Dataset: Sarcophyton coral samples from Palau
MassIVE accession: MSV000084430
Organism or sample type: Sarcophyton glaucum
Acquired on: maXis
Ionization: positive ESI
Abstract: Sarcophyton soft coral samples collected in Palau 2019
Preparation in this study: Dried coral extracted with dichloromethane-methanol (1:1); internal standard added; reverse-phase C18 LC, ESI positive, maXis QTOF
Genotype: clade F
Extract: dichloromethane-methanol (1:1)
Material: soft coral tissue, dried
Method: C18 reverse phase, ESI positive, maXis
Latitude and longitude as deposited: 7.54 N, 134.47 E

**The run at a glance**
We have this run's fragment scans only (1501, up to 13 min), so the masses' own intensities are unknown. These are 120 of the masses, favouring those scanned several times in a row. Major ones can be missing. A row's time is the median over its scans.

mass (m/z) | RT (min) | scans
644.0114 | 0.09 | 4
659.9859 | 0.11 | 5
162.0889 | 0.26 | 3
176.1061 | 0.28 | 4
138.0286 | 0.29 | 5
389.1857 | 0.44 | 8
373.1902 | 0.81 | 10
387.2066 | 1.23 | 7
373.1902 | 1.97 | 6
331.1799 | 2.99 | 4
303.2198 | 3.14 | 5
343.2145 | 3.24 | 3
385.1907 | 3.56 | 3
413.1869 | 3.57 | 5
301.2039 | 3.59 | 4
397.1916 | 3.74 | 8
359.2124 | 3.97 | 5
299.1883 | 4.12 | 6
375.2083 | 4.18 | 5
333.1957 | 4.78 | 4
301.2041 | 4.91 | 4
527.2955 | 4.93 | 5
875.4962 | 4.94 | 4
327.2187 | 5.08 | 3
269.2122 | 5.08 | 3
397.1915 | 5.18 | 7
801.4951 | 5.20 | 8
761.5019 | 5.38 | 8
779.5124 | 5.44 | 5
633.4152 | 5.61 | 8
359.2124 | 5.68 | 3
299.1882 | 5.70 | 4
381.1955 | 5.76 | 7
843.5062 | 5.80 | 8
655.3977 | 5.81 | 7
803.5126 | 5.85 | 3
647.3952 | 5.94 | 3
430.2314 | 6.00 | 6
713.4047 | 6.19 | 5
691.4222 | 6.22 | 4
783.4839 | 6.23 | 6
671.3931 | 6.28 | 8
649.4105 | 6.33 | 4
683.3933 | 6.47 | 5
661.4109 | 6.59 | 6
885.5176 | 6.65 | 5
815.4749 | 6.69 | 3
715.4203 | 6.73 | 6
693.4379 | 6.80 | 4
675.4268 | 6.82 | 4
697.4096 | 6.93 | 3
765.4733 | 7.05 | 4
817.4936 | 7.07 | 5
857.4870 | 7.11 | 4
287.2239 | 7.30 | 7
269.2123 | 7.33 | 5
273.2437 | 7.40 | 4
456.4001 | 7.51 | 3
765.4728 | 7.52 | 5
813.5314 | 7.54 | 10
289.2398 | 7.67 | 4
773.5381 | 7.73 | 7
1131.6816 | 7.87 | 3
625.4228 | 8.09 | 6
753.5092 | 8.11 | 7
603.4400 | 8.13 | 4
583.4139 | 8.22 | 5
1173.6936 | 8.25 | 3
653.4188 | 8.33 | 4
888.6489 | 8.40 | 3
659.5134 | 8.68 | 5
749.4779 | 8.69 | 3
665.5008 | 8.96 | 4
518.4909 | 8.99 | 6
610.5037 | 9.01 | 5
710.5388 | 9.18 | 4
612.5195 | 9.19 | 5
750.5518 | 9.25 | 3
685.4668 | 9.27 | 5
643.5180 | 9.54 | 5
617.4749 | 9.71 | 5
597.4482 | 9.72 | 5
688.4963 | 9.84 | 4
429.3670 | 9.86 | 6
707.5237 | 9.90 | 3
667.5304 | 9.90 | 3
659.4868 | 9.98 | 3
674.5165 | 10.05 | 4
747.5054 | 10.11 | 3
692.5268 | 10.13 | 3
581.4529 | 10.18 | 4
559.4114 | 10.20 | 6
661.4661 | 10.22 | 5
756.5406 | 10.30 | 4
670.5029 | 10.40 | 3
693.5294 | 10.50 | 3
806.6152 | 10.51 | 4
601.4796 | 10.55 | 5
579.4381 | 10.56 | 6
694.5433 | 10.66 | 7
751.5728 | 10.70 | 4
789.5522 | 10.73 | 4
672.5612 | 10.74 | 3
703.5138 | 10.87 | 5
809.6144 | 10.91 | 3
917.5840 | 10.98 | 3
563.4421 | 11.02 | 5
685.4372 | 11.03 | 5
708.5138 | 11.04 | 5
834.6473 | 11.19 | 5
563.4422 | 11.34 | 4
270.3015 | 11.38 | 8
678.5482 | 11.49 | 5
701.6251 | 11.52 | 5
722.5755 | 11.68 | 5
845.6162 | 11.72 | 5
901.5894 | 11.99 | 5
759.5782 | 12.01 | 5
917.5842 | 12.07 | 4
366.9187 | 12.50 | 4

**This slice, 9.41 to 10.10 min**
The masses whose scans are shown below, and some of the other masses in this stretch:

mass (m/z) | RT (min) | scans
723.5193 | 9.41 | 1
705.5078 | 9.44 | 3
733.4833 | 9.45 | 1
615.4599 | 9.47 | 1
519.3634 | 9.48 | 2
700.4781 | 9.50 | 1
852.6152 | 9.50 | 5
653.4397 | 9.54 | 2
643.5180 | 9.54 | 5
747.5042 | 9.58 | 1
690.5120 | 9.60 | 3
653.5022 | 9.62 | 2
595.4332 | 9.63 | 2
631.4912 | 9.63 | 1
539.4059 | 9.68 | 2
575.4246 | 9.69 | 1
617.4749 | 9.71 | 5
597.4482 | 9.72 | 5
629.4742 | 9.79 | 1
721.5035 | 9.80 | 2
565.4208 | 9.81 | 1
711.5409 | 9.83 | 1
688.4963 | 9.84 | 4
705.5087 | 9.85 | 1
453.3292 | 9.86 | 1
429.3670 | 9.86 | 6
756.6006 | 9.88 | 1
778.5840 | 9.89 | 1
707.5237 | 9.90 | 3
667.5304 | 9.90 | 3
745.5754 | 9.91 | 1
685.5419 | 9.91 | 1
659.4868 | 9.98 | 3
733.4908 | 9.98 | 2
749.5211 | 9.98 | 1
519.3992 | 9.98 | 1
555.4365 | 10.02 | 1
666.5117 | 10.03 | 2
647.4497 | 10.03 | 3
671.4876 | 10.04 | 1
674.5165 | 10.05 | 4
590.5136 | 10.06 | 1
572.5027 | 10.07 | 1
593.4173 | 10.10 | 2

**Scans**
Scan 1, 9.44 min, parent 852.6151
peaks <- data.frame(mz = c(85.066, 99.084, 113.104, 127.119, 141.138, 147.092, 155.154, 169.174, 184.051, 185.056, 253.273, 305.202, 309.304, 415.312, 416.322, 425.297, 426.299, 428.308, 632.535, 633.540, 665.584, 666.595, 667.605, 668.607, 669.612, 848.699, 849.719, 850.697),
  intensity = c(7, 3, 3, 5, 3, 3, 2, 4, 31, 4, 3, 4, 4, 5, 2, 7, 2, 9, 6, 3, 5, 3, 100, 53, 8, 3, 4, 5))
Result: Best ion formula, uncertain: C48H87NO9P+.
Assigned peaks: 667.605 C45H79O3+ loss of C3H8NO6P; 665.584 C38H82O6P+ loss of C10H5NO3

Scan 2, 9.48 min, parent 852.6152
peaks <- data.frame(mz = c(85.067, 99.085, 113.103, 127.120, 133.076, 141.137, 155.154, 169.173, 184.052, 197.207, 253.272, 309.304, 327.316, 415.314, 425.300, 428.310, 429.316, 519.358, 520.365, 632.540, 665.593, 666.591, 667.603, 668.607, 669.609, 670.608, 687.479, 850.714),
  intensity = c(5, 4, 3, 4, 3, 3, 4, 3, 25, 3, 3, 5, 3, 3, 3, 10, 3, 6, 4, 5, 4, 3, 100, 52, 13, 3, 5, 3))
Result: Best ion formula, uncertain: C48H87NO9P+.
Assigned peaks: 667.603 C45H79O3+ loss of C3H8NO6P; 632.540 C36H75NO5P+; 519.358 C31H52O4P+

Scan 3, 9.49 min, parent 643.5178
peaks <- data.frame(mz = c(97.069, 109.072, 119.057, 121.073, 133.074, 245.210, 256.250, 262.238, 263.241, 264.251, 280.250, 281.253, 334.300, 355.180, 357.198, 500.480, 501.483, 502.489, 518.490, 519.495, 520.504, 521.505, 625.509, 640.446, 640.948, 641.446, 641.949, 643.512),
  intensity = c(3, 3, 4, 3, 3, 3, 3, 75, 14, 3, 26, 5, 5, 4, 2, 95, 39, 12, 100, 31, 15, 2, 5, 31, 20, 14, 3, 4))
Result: Best ion formula, uncertain: C36H72N2O5P+. Another ion of the same compound would help confirm this.

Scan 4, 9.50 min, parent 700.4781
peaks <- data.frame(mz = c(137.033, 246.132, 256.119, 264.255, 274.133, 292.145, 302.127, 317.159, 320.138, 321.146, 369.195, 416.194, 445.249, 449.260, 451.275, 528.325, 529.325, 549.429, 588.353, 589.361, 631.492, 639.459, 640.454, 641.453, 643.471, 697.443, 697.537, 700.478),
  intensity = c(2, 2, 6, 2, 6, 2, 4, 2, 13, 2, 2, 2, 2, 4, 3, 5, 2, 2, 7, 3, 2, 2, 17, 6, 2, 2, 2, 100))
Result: Unknown.

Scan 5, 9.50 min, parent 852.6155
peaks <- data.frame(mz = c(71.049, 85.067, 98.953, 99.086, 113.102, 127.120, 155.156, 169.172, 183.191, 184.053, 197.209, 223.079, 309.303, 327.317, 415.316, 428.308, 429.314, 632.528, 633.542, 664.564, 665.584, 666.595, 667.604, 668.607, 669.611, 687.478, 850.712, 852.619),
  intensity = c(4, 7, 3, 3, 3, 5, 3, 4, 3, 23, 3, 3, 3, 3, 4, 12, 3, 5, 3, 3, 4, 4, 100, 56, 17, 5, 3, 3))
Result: Best ion formula, uncertain: C48H87NO9P+.
Assigned peaks: 852.619 C48H87NO9P+ (precursor); 667.604 C45H79O3+ loss of C3H8NO6P; 666.595 C41H81NO3P+ loss of C7H6O6; 71.049 C4H7O+

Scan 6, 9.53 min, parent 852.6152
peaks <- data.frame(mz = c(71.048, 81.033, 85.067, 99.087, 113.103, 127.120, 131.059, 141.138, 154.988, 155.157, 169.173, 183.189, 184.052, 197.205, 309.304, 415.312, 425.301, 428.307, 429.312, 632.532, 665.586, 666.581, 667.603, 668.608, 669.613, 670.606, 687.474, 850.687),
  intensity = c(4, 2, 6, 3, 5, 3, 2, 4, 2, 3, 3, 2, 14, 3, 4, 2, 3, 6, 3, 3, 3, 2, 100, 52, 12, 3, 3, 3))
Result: Best ion formula, uncertain: C48H87NO9P+.
Assigned peaks: 668.608 C41H83NO3P+ loss of C7H4O6; 667.603 C45H79O3+ loss of C3H8NO6P

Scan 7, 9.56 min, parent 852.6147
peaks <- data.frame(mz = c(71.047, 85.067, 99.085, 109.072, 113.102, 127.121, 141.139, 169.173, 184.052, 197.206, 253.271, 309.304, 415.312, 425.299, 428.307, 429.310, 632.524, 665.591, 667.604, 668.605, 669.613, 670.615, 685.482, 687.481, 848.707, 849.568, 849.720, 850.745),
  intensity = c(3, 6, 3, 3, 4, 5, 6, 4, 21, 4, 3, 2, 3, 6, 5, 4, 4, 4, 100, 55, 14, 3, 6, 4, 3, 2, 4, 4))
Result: Best ion formula, uncertain: C48H87NO9P+.
Assigned peaks: 685.482 C38H70O8P+ loss of C10H17NO; 667.604 C45H79O3+ loss of C3H8NO6P

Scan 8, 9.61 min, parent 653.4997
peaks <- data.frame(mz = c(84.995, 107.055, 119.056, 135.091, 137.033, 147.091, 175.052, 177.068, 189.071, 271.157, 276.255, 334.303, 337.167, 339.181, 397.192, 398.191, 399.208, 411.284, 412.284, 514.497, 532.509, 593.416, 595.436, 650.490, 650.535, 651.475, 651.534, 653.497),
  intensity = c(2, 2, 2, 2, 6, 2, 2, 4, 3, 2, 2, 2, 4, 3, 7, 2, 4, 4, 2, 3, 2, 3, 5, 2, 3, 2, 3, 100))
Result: Unassigned.

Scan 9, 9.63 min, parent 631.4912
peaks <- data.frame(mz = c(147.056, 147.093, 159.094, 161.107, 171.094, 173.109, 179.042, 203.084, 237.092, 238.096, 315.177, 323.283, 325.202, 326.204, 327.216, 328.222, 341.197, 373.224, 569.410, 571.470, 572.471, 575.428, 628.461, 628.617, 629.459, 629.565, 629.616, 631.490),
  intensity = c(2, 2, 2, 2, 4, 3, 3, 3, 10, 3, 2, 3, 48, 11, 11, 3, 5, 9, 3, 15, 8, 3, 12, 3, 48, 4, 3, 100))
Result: Mass differences fit C2H4O2 to 571.470. Low-mass fragments fit 161.107 C10H13N2+.

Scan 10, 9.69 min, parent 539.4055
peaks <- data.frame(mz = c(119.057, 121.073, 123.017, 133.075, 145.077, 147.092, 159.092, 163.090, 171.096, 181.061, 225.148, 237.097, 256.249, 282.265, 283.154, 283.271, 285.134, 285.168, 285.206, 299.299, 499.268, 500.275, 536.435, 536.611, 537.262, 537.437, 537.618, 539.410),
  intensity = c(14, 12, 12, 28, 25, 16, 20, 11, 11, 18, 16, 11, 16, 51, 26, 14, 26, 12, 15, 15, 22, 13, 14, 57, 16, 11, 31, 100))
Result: Low-mass fragments fit 147.092 C9H11N2+.

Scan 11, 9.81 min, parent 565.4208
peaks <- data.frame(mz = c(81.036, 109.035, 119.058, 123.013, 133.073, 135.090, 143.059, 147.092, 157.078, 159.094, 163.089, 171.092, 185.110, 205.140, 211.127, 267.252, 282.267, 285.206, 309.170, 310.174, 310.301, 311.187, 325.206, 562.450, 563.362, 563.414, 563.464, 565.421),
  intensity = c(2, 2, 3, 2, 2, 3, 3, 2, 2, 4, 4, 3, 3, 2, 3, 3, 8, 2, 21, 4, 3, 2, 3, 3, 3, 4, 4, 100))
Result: Low-mass fragments fit 171.092 C11H11N2+, 147.092 C9H11N2+.

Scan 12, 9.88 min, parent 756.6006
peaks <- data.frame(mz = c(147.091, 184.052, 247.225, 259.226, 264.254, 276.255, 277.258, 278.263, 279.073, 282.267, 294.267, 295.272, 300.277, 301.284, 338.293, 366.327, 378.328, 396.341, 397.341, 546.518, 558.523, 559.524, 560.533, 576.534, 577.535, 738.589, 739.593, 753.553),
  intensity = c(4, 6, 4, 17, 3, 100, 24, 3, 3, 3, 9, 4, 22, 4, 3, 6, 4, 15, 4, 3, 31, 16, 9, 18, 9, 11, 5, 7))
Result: Best ion formula, uncertain: C43H82NO9+. This scan alone may not settle the call.

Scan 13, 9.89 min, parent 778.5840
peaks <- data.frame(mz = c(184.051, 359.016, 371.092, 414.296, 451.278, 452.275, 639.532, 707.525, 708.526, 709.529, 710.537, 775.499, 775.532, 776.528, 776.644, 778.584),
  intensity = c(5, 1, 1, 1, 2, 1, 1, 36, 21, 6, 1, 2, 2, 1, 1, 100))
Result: Best ion formula, uncertain: C43H81NNaO9+. Another ion of the same compound would help confirm this.

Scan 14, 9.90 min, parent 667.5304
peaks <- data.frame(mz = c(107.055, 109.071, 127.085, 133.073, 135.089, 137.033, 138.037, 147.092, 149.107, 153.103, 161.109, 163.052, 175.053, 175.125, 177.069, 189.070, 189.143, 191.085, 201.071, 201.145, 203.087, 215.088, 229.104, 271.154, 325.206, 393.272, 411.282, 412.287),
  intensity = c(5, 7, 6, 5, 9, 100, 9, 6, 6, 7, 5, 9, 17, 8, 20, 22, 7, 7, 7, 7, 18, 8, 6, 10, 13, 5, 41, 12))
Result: Low-mass fragments fit 153.103 C8H13N2O+, 147.092 C9H11N2+.

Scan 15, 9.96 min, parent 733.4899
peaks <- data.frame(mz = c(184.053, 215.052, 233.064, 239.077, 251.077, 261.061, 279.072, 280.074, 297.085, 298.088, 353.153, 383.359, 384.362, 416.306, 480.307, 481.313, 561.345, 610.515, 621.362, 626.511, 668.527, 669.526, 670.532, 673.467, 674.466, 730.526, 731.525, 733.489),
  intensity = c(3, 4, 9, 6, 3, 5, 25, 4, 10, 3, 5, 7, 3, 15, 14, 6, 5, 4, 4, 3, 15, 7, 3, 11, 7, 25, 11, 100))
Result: Mass differences fit C2H4O2 to 673.467.

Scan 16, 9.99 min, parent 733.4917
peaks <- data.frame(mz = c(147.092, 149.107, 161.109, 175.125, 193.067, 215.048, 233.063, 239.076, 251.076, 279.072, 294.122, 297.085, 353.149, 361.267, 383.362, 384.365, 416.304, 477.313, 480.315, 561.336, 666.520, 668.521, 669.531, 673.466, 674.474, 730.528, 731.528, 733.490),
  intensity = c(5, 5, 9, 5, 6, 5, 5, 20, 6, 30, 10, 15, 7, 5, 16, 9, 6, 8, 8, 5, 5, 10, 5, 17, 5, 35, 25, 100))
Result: Low-mass fragments fit 149.107 C9H13N2+, 147.092 C9H11N2+.

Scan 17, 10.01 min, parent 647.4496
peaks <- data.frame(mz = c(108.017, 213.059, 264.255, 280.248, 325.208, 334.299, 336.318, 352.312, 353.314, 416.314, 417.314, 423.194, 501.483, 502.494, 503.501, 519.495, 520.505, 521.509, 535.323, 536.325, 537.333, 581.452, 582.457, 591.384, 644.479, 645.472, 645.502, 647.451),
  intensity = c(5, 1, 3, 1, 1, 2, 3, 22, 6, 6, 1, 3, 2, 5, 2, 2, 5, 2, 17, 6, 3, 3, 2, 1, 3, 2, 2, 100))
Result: Best ion formula, uncertain: C36H64NaO8+. This scan alone may not settle the call.

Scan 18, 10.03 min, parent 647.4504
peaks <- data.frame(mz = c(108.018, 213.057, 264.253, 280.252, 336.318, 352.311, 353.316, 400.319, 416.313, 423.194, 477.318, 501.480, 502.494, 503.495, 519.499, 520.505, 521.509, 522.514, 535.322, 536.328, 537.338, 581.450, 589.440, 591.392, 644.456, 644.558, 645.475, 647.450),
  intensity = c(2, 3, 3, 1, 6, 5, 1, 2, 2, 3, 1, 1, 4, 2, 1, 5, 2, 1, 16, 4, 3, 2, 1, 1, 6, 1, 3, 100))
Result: Best ion formula, uncertain: C36H64NaO8+. This scan alone may not settle the call.

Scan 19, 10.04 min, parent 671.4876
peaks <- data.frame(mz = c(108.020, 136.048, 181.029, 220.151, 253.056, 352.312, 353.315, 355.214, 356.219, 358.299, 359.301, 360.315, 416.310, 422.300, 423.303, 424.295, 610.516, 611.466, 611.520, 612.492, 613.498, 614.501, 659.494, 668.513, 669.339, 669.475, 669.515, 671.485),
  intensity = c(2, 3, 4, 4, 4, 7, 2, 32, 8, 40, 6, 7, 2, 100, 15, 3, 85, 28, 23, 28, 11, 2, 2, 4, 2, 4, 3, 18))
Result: C39H68NaO7+; most likely C39H68O7 as [M+Na]+. No structure assigned.

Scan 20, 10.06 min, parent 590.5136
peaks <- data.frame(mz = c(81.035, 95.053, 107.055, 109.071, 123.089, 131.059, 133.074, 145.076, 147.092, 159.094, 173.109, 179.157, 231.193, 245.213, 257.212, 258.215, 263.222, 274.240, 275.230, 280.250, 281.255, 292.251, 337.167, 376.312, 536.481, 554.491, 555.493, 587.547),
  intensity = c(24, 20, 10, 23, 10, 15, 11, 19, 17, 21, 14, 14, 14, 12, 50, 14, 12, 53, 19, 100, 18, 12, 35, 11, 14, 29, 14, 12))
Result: Mass differences fit 2 H2O to 554.491, 3 H2O to 536.481. Low-mass fragments fit 147.092 C9H11N2+, 145.076 C9H9N2+.

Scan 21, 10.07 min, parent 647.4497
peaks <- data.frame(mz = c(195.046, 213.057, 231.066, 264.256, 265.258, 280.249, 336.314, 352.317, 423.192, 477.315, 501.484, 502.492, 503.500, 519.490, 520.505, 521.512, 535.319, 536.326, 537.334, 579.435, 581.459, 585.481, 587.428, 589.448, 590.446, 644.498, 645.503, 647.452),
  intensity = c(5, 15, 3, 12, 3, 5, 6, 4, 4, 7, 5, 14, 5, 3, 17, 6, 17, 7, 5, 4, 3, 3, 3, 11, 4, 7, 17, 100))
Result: Best ion formula, uncertain: C36H64NaO8+. This scan alone may not settle the call.

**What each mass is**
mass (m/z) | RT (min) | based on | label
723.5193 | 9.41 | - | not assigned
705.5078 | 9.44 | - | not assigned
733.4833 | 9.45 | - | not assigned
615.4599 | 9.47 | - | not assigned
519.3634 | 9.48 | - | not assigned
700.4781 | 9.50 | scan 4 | not assigned
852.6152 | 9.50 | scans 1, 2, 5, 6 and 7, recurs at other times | tentatively C48H87NO9P+ (perhaps background, or a peak's tail)
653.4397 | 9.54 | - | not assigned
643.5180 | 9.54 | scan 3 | tentatively C36H72N2O5P+
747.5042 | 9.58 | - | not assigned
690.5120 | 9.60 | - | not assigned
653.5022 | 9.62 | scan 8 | not assigned
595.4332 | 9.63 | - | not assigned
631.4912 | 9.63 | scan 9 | not assigned
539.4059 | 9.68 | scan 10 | not assigned
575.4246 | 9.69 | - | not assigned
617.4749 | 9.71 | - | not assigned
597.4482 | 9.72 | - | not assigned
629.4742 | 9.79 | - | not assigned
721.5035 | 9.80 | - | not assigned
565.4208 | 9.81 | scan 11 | not assigned
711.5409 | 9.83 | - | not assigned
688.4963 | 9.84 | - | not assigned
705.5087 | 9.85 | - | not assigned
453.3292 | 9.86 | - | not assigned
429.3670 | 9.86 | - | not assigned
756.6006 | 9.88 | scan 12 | tentatively C43H82NO9+
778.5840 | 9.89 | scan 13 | tentatively C43H81NNaO9+
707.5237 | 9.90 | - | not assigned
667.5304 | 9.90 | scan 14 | not assigned
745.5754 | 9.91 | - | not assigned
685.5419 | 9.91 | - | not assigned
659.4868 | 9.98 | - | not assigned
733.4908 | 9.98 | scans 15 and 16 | not assigned
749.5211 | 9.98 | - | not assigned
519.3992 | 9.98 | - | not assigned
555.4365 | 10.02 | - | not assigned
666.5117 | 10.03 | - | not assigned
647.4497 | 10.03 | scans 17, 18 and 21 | tentatively C36H64NaO8+
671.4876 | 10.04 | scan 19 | probably C39H68O7 [M+Na]+
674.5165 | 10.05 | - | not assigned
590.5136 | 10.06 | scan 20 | not assigned
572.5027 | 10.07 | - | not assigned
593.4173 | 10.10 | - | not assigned